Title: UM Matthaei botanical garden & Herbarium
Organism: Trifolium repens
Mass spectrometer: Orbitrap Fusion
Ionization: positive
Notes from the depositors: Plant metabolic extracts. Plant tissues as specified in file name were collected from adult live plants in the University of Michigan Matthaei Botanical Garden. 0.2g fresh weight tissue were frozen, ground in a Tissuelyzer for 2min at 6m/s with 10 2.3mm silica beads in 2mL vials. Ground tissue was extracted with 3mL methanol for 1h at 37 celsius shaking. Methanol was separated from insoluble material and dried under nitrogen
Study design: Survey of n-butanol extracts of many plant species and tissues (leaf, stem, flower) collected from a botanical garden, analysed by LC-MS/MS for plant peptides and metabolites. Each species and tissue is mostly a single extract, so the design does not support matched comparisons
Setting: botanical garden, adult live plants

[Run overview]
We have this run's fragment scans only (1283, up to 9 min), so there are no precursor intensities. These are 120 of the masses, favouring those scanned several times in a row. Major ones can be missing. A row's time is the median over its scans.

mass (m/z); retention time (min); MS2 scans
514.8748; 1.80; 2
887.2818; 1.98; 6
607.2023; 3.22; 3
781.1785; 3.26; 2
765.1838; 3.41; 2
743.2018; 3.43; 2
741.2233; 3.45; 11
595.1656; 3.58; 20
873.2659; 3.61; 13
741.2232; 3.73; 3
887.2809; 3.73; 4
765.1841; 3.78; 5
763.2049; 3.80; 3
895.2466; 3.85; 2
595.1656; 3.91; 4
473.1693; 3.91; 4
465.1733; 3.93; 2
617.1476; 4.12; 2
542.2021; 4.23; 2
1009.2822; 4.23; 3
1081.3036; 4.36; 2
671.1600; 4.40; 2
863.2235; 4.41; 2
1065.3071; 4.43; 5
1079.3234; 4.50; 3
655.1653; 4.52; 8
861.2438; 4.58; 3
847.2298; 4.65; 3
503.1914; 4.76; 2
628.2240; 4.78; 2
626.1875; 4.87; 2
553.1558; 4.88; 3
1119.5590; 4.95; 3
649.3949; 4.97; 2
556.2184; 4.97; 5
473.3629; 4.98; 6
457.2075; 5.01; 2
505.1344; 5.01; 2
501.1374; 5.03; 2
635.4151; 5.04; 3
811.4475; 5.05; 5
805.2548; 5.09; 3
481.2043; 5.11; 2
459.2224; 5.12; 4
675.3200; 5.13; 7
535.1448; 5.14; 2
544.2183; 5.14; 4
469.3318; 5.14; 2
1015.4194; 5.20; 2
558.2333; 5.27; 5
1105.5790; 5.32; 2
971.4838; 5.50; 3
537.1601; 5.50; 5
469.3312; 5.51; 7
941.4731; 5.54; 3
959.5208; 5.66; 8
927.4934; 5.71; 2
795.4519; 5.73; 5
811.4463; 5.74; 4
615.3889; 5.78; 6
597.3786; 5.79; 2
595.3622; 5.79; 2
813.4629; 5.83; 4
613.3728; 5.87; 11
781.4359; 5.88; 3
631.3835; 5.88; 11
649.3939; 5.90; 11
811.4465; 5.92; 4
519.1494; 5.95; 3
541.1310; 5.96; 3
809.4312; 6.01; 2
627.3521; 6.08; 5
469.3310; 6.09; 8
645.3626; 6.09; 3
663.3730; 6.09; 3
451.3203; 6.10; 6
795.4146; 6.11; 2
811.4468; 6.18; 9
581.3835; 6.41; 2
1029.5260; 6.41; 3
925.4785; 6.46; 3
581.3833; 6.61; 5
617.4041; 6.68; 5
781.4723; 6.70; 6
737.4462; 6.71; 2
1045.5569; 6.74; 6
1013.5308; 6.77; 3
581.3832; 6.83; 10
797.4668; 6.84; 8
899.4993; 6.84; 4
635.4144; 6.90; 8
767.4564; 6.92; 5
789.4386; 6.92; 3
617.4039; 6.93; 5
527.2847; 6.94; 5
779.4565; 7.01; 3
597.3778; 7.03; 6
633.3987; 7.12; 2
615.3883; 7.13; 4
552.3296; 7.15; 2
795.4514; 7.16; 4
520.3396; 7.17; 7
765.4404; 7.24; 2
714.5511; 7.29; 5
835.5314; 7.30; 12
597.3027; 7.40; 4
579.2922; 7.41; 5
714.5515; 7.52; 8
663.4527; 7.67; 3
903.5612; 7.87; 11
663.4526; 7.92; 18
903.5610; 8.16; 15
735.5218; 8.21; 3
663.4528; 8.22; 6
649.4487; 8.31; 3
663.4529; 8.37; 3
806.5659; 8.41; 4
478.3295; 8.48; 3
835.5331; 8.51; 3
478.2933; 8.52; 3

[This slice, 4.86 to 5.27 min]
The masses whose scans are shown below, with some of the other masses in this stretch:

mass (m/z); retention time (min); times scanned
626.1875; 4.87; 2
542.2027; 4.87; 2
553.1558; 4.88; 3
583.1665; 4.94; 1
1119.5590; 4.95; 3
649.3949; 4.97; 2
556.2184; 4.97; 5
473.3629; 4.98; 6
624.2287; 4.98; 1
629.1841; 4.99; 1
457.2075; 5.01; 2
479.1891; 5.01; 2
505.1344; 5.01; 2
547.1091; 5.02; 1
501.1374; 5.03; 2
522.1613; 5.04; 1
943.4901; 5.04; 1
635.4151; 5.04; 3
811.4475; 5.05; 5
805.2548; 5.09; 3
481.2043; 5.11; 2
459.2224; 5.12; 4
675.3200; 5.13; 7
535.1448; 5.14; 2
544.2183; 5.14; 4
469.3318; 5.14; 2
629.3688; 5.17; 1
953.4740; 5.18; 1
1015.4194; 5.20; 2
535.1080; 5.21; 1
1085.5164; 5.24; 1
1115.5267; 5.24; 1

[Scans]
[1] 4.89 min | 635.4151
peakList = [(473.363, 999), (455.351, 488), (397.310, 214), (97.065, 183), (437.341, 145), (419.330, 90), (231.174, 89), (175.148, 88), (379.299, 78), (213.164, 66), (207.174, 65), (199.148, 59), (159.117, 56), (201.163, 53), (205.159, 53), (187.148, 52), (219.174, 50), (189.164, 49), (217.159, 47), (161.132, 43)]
C36H59O9+; most likely C36H58O9 as [M+H]+. No structure assigned. Likely class: Prenol lipids.
Peaks: 473.363: C30H49O4+; 455.351: C30H47O3+; 437.341: C30H45O2+; 397.310: C27H41O2+; 379.299: C27H39O+; 231.174: C16H23O+; 219.174: C15H23O+; 217.159: C15H21O+; 213.164: C16H21+; 207.174: C14H23O+; 205.159: C14H21O+; 201.163: C15H21+; 199.148: C15H19+; 189.164: C14H21+; 187.148: C14H19+; 175.148: C13H19+; 161.132: C12H17+; 159.117: C12H15+; 97.065: C6H9O+

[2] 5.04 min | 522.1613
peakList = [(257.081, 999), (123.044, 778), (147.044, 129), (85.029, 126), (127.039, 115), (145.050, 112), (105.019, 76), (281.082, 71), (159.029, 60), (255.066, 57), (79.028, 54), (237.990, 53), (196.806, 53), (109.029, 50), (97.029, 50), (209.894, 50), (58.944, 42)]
C24H28NO12+; most likely C24H24O12 as [M+NH4]+. No structure assigned. Likely class: Isoflavonoids.
Chance of each structure for C24H24O12 [M+NH4]+: O=C(O)CC(=O)OCC1OC(Oc2ccc3c(c2)OCC2c4ccc(O)cc4OC32)C(O)C(O)C1O (in silico), p=0.18; O=C(O)CC(=O)OCC1OC(Oc2ccc3c(c2)OC2c4ccc(O)cc4OCC32)C(O)C(O)C1O (in silico), p=0.05; O=C(O)CC(=O)OCC1OC(Oc2ccc3c(c2)OCC(c2ccc(O)cc2)C3=O)C(O)C(O)C1O, p=0.03; something else, p=0.74
Peaks: 281.082: C17H13O4+; 257.081: C15H13O4+; 255.066: C15H11O4+; 159.029: C6H7O5+; 147.044: C9H7O2+; 145.050: C6H9O4+; 127.039: C6H7O3+; 123.044: C7H7O2+; 109.029: C6H5O2+; 105.019: C3H5O4+; 97.029: C5H5O2+; 85.029: C4H5O2+

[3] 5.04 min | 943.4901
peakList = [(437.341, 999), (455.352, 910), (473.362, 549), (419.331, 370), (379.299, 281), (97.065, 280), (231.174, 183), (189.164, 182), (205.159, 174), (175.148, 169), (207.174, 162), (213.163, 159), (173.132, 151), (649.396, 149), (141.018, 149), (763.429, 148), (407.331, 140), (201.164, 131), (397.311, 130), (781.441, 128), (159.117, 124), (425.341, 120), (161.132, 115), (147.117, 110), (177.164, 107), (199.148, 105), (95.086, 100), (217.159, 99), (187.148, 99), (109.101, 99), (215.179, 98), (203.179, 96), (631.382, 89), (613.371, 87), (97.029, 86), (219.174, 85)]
Tentatively CC1(C)CC2C3=CCC4C5(C)CCC(OC6OC(C(=O)O)C(O)C(O)C6OC6OCC(O)C(O)C6O)C(C)(CO)C5CCC4(C)C3(C)CCC2(C)C(=O)C1OC1OC(CO)C(O)C(O)C1O or a related isomer (C47H74O19, [M+H]+).
Peaks: 763.429: C41H63O13+; 649.396: C36H57O10+; 631.382: C36H55O9+; 473.362: C30H49O4+; 455.352: C30H47O3+; 437.341: C30H45O2+; 425.341: C29H45O2+; 419.331: C30H43O+; 407.331: C29H43O+; 397.311: C27H41O2+; 379.299: C27H39O+; 231.174: C16H23O+; 219.174: C15H23O+; 217.159: C15H21O+; 213.163: C16H21+; 207.174: C14H23O+; 205.159: C14H21O+; 203.179: C15H23+; 201.164: C15H21+; 199.148: C15H19+; 189.164: C14H21+; 187.148: C14H19+; 177.164: C13H21+; 175.148: C13H19+; 173.132: C13H17+; 161.132: C12H17+; 159.117: C12H15+; 147.117: C11H15+; 141.018: C6H5O4+; 109.101: C8H13+; 97.065: C6H9O+; 97.029: C5H5O2+; 95.086: C7H11+

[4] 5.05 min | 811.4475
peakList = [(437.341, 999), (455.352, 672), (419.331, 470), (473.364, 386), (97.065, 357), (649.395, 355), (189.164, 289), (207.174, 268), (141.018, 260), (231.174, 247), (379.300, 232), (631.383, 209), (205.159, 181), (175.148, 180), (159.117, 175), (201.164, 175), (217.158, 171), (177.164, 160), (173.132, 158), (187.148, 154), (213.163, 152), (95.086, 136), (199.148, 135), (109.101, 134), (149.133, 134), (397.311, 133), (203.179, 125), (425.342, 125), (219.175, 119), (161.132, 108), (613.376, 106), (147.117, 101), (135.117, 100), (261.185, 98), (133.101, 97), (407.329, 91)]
C42H67O15+; most likely C42H66O15 as [M+H]+. No structure assigned.
Chance of each structure for C42H66O15 [M+H]+: Azukisaponin III, CC1(C(=O)O)CCC2(C)CCC3(C)C(=CCC4C5(C)CCC(OC6OC(C(=O)O)C(O)C(O)C6OC6OC(CO)C(O)C(O)C6O)C(C)(CO)C5CCC43C)C2C1, p=0.12; something else, p=0.88
Peaks: 649.395: C36H57O10+; 631.383: C36H55O9+; 613.376: C36H53O8+; 473.364: C30H49O4+; 455.352: C30H47O3+; 437.341: C30H45O2+; 425.342: C29H45O2+; 419.331: C30H43O+; 397.311: C27H41O2+; 379.300: C27H39O+; 261.185: C17H25O2+; 231.174: C16H23O+; 219.175: C15H23O+; 217.158: C15H21O+; 213.163: C16H21+; 207.174: C14H23O+; 205.159: C14H21O+; 203.179: C15H23+; 201.164: C15H21+; 199.148: C15H19+; 189.164: C14H21+; 187.148: C14H19+; 177.164: C13H21+; 175.148: C13H19+; 173.132: C13H17+; 161.132: C12H17+; 159.117: C12H15+; 149.133: C11H17+; 147.117: C11H15+; 141.018: C6H5O4+; 135.117: C10H15+; 133.101: C10H13+; 109.101: C8H13+; 97.065: C6H9O+; 95.086: C7H11+

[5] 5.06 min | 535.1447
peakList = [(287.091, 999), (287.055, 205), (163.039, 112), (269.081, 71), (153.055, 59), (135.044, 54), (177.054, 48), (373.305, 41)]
C25H27O13+; most likely C25H26O13 as [M+H]+. No structure assigned.
Peaks: 287.091: C16H15O5+; 287.055: C15H11O6+; 269.081: C16H13O4+; 177.054: C10H9O3+; 163.039: C9H7O3+; 153.055: C8H9O3+; 135.044: C8H7O2+

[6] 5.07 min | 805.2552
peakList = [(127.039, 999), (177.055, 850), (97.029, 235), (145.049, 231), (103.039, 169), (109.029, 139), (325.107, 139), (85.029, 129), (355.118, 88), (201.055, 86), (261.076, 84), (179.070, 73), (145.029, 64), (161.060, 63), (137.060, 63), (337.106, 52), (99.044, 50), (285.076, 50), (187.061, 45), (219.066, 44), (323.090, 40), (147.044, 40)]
Tentative composition C38H45O19+.
Peaks: 355.118: C20H19O6+; 337.106: C20H17O5+; 325.107: C19H17O5+; 285.076: C16H13O5+; 261.076: C14H13O5+; 219.066: C12H11O4+; 201.055: C12H9O3+; 187.061: C8H11O5+; 179.070: C10H11O3+; 177.055: C10H9O3+; 161.060: C10H9O2+; 147.044: C9H7O2+; 145.049: C6H9O4+; 145.029: C9H5O2+; 137.060: C8H9O2+; 127.039: C6H7O3+; 109.029: C6H5O2+; 103.039: C4H7O3+; 99.044: C5H7O2+; 97.029: C5H5O2+; 85.029: C4H5O2+

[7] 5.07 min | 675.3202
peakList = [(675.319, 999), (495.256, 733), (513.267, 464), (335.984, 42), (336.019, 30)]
Losses from the precursor: C6H10O5 to 513.267, C6H12O6 to 495.256. No confident formula. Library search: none.

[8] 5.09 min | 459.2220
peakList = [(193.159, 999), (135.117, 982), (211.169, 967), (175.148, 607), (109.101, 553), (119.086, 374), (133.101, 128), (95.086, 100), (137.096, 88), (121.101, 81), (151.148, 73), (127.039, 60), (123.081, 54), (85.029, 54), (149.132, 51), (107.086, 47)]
Tentatively CC1=CC(=O)CC(C)(C)C1CCC(C)OC1OC(COC(=O)CC(=O)O)C(O)C(O)C1O or a related isomer (C22H34O10, [M+H]+). Likely class: Fatty Acyls.
Peaks: 211.169: C13H23O2+; 193.159: C13H21O+; 175.148: C13H19+; 151.148: C11H19+; 149.132: C11H17+; 137.096: C9H13O+; 135.117: C10H15+; 133.101: C10H13+; 127.039: C6H7O3+; 123.081: C8H11O+; 121.101: C9H13+; 119.086: C9H11+; 109.101: C8H13+; 107.086: C8H11+; 95.086: C7H11+; 85.029: C4H5O2+

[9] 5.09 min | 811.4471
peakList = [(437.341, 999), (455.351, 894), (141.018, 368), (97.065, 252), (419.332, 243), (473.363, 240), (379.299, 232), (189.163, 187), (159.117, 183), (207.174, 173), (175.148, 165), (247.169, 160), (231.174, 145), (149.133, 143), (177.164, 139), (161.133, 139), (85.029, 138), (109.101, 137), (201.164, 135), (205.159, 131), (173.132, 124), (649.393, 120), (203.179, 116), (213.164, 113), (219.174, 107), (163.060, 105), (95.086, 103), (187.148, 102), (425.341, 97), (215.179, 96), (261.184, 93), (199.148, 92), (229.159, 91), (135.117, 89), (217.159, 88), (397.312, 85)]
C42H67O15+; most likely C42H66O15 as [M+H]+. No structure assigned.
Chance of each structure for C42H66O15 [M+H]+: Azukisaponin III, CC1(C(=O)O)CCC2(C)CCC3(C)C(=CCC4C5(C)CCC(OC6OC(C(=O)O)C(O)C(O)C6OC6OC(CO)C(O)C(O)C6O)C(C)(CO)C5CCC43C)C2C1, p=0.12; something else, p=0.88
Peaks: 649.393: C36H57O10+; 473.363: C30H49O4+; 455.351: C30H47O3+; 437.341: C30H45O2+; 425.341: C29H45O2+; 419.332: C30H43O+; 397.312: C27H41O2+; 379.299: C27H39O+; 261.184: C17H25O2+; 247.169: C16H23O2+; 231.174: C16H23O+; 229.159: C16H21O+; 219.174: C15H23O+; 217.159: C15H21O+; 215.179: C16H23+; 213.164: C16H21+; 207.174: C14H23O+; 205.159: C14H21O+; 203.179: C15H23+; 201.164: C15H21+; 199.148: C15H19+; 189.163: C14H21+; 187.148: C14H19+; 177.164: C13H21+; 175.148: C13H19+; 173.132: C13H17+; 163.060: C6H11O5+; 161.133: C12H17+; 159.117: C12H15+; 149.133: C11H17+; 141.018: C6H5O4+; 135.117: C10H15+; 109.101: C8H13+; 97.065: C6H9O+; 95.086: C7H11+; 85.029: C4H5O2+

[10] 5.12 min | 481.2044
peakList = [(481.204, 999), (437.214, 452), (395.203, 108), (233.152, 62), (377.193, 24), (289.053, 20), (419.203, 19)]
Appears at about the same time as scan 8, and the two masses fit one molecule, C22H34O10, as [M+H]+ there and [M+Na]+ here. That would make the ion C22H34NaO10+.
Chance of each structure for C22H34O10 [M+Na]+: CC1=CC(=O)CC(C)(C)C1CCC(C)OC1OC(COC(=O)CC(=O)O)C(O)C(O)C1O, p=0.35; something else, p=0.65
Peaks: 481.204: C22H34NaO10+ (precursor); 437.214: C21H34NaO8+; 419.203: C21H32NaO7+; 395.203: C19H32NaO7+; 377.193: C19H30NaO6+; 289.053: C9H14NaO9+; 233.152: C13H22NaO2+

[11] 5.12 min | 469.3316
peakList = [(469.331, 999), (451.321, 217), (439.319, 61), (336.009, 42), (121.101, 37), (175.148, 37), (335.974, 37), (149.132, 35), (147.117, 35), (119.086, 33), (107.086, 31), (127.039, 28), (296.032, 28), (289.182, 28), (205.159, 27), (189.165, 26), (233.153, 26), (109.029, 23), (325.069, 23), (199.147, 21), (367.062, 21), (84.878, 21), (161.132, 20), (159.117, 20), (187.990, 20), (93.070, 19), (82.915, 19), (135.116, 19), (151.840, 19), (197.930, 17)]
Ion formula C30H45O4+; adduct and structure open. May be an in-source fragment.
Peaks: 469.331: C30H45O4+ (precursor); 451.321: C30H43O3+; 439.319: C29H43O3+; 205.159: C14H21O+; 199.147: C15H19+; 175.148: C13H19+; 161.132: C12H17+; 159.117: C12H15+; 149.132: C11H17+; 147.117: C11H15+; 127.039: C6H7O3+; 121.101: C9H13+; 119.086: C9H11+; 109.029: C6H5O2+; 107.086: C8H11+; 93.070: C7H9+

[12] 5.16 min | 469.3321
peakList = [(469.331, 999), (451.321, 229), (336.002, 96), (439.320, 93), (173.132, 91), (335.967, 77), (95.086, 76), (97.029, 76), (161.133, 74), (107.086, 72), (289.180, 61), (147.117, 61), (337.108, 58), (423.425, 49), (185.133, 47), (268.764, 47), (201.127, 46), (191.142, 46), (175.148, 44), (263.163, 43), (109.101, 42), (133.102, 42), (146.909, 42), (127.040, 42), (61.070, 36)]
Ion formula C30H45O4+; adduct and structure open.
Chance of each structure: Glabrolide, CC12CC(OC1=O)C1(C)CCC3(C)C(=CC(=O)C4C5(C)CCC(O)C(C)(C)C5CCC43C)C1C2 as [M+H]+, p=0.07; 24-Hydroxyglycyrrhetic acid, CC1(C(=O)O)CCC2(C)CCC3(C)C(=CC(=O)C4C5(C)CCC(O)C(C)(CO)C5CCC43C)C2C1 as [M+H-H2O]+, p=0.05; something else, p=0.88
Peaks: 469.331: C30H45O4+ (precursor); 451.321: C30H43O3+; 439.320: C29H43O3+; 289.180: C18H25O3+; 263.163: C16H23O3+; 201.127: C14H17O+; 185.133: C14H17+; 175.148: C13H19+; 173.132: C13H17+; 161.133: C12H17+; 147.117: C11H15+; 133.102: C10H13+; 127.040: C6H7O3+; 109.101: C8H13+; 107.086: C8H11+; 97.029: C5H5O2+; 95.086: C7H11+

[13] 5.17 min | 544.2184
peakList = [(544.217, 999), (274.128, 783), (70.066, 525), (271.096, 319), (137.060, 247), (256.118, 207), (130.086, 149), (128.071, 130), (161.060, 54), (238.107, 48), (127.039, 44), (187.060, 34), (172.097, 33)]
Ranked ion formulas (unconfirmed): C28H34NO10+ 0.70. Assuming C28H34NO10+: assigned ions: 274.128 C12H20NO6+, 271.096 C16H15O4+, 256.118 C12H18NO5+, 238.107 C12H16NO4+, 187.060 C8H11O5+, 172.097 C8H14NO3+, 161.060 C10H9O2+, 137.060 C8H9O2+, 127.039 C6H7O3+. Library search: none.

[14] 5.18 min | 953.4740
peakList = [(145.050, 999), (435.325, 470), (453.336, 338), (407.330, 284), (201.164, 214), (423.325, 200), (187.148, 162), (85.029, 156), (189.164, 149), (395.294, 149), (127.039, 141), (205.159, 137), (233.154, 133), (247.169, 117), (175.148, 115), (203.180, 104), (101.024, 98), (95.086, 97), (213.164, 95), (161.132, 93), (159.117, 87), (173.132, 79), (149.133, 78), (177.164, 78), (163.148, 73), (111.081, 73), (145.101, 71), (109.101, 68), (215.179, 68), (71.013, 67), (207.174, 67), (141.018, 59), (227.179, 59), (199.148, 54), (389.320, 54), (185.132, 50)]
Tentative composition C48H73O19+. This ion alone may not settle the call.
Peaks: 453.336: C30H45O3+; 435.325: C30H43O2+; 423.325: C29H43O2+; 407.330: C29H43O+; 395.294: C27H39O2+; 389.320: C29H41+; 247.169: C16H23O2+; 233.154: C15H21O2+; 227.179: C17H23+; 215.179: C16H23+; 213.164: C16H21+; 207.174: C14H23O+; 205.159: C14H21O+; 203.180: C15H23+; 201.164: C15H21+; 199.148: C15H19+; 189.164: C14H21+; 187.148: C14H19+; 185.132: C14H17+; 177.164: C13H21+; 175.148: C13H19+; 173.132: C13H17+; 163.148: C12H19+; 161.132: C12H17+; 159.117: C12H15+; 149.133: C11H17+; 145.101: C11H13+; 145.050: C6H9O4+; 141.018: C6H5O4+; 127.039: C6H7O3+; 111.081: C7H11O+; 109.101: C8H13+; 101.024: C4H5O3+; 95.086: C7H11+; 85.029: C4H5O2+; 71.013: C3H3O2+

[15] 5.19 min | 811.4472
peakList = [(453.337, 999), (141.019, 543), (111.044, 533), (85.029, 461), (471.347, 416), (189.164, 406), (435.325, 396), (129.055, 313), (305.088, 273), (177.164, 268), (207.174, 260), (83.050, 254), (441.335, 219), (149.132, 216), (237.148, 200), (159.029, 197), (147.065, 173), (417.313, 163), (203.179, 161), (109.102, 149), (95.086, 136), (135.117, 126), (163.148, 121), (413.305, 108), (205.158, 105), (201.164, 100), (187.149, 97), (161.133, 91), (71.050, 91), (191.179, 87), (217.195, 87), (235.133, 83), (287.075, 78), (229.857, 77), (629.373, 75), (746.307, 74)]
C42H67O15+; most likely C42H66O15 as [M+H]+. No structure assigned.
Peaks: 629.373: C29H57O14+; 471.347: C30H47O4+; 453.337: C30H45O3+; 441.335: C29H45O3+; 435.325: C30H43O2+; 413.305: C27H41O3+; 305.088: C12H17O9+; 237.148: C14H21O3+; 235.133: C14H19O3+; 217.195: C16H25+; 207.174: C14H23O+; 203.179: C15H23+; 201.164: C15H21+; 191.179: C14H23+; 189.164: C14H21+; 187.149: C14H19+; 177.164: C13H21+; 163.148: C12H19+; 161.133: C12H17+; 159.029: C6H7O5+; 149.132: C11H17+; 147.065: C6H11O4+; 141.019: C6H5O4+; 135.117: C10H15+; 129.055: C6H9O3+; 111.044: C6H7O2+; 109.102: C8H13+; 95.086: C7H11+; 85.029: C4H5O2+; 83.050: C5H7O+; 71.050: C4H7O+

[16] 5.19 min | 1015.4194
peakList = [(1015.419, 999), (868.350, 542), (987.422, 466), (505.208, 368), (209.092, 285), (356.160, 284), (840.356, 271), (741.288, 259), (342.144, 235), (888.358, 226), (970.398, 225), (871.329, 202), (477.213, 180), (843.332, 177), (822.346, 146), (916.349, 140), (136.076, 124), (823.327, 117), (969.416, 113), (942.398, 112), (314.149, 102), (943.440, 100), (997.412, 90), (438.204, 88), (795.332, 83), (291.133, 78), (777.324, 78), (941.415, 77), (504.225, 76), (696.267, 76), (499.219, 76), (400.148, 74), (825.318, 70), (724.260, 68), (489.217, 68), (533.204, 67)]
Tentative composition C53H59N8O13+.
Peaks: 1015.419: C53H59N8O13+ (precursor); 997.412: C53H57N8O12+; 987.422: C52H59N8O12+; 970.398: C52H56N7O12+; 969.416: C52H57N8O11+; 943.440: C51H59N8O10+; 942.398: C52H56N5O12+; 916.349: C48H50N7O12+; 356.160: C19H22N3O4+; 342.144: C18H20N3O4+; 209.092: C10H13N2O3+; 136.076: C8H10NO+

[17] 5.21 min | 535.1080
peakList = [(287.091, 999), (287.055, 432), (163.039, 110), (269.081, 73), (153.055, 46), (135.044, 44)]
Tentatively UNII-Y21Y84KXUM, O=C(O)CC(=O)OCC1OC(Oc2c(-c3ccc(O)cc3)oc3cc(O)cc(O)c3c2=O)C(O)C(O)C1O or a related isomer (C24H22O14, [M+H]+). A better scan would help confirm this.
Peaks: 287.091: C16H15O5+; 287.055: C15H11O6+; 269.081: C16H13O4+; 163.039: C9H7O3+; 153.055: C8H9O3+; 135.044: C8H7O2+

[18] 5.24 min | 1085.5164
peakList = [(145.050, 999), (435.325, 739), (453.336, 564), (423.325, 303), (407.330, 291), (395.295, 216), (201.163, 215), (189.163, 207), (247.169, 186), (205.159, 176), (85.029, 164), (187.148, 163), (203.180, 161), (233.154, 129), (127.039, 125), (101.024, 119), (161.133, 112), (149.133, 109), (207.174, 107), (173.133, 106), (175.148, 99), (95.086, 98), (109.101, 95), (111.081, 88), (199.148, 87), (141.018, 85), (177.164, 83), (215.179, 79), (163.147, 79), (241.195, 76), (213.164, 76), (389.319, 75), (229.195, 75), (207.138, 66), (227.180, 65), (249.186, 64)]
Tentative composition C53H81O23+.
Peaks: 453.336: C30H45O3+; 435.325: C30H43O2+; 423.325: C29H43O2+; 407.330: C29H43O+; 395.295: C27H39O2+; 249.186: C16H25O2+; 247.169: C16H23O2+; 241.195: C18H25+; 233.154: C15H21O2+; 229.195: C17H25+; 227.180: C17H23+; 215.179: C16H23+; 213.164: C16H21+; 207.174: C14H23O+; 207.138: C13H19O2+; 205.159: C14H21O+; 203.180: C15H23+; 201.163: C15H21+; 199.148: C15H19+; 189.163: C14H21+; 187.148: C14H19+; 177.164: C13H21+; 175.148: C13H19+; 173.133: C13H17+; 163.147: C12H19+; 161.133: C12H17+; 149.133: C11H17+; 145.050: C6H9O4+; 141.018: C6H5O4+; 127.039: C6H7O3+; 111.081: C7H11O+; 109.101: C8H13+; 101.024: C4H5O3+; 95.086: C7H11+; 85.029: C4H5O2+

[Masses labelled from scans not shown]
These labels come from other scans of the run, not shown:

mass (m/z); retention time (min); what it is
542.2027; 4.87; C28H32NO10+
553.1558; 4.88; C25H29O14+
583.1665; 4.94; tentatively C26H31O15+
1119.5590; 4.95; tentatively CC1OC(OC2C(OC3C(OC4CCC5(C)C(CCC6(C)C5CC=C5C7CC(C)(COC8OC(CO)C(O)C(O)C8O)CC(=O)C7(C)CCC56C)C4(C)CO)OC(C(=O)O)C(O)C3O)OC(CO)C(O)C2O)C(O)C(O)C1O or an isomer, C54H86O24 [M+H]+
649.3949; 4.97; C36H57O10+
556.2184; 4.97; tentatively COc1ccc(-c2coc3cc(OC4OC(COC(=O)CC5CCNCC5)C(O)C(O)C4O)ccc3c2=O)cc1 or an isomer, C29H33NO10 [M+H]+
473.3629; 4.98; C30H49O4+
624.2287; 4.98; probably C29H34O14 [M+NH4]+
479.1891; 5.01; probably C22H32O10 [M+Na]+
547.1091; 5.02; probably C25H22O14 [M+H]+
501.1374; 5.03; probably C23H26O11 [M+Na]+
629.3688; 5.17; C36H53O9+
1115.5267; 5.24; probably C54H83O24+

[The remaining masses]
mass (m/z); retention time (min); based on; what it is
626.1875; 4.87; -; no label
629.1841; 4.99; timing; probably [M+Na]+ of the molecule that gives 624.2287 (C29H34O14)
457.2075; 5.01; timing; probably [M+H]+ of the molecule that gives 479.1891 (C22H32O10)
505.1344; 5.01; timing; probably [M+H]+ of the molecule that gives 522.1613 (C24H24O12)
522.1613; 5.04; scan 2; probably C24H24O12 [M+NH4]+
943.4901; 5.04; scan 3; tentatively CC1(C)CC2C3=CCC4C5(C)CCC(OC6OC(C(=O)O)C(O)C(O)C6OC6OCC(O)C(O)C6O)C(C)(CO)C5CCC4(C)C3(C)CCC2(C)C(=O)C1OC1OC(CO)C(O)C(O)C1O or an isomer, C47H74O19 [M+H]+
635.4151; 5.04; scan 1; probably C36H58O9 [M+H]+
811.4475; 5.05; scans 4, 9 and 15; probably C42H66O15 [M+H]+
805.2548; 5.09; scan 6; tentatively C38H45O19+
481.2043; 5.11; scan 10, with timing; probably [M+Na]+ of the molecule that gives 459.2224 (C22H34O10)
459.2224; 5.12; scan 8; tentatively CC1=CC(=O)CC(C)(C)C1CCC(C)OC1OC(COC(=O)CC(=O)O)C(O)C(O)C1O or an isomer, C22H34O10 [M+H]+
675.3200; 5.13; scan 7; no label
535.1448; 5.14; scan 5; probably C25H26O13 [M+H]+
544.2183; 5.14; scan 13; no label
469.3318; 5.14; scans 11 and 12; C30H45O4+
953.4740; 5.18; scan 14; tentatively C48H73O19+
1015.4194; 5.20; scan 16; tentatively C53H59N8O13+
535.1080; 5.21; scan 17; tentatively UNII-Y21Y84KXUM or an isomer, C24H22O14 [M+H]+
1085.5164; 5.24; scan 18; tentatively C53H81O23+

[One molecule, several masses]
- At 4.98 min, 2 masses probably come from one molecule, C29H34O14: 624.2287 [M+NH4]+ and 629.1841 [M+Na]+.
- At 5.01 min, 2 masses probably come from one molecule, C22H32O10: 479.1891 [M+Na]+ and 457.2075 [M+H]+.
- At 5.04 min, 2 masses probably come from one molecule, C24H24O12: 522.1613 [M+NH4]+ and 505.1344 [M+H]+.
- At 5.12 min, 2 masses probably come from one molecule, tentatively CC1=CC(=O)CC(C)(C)C1CCC(C)OC1OC(COC(=O)CC(=O)O)C(O)C(O)C1O or an isomer (C22H34O10): 459.2224 [M+H]+ and 481.2043 [M+Na]+.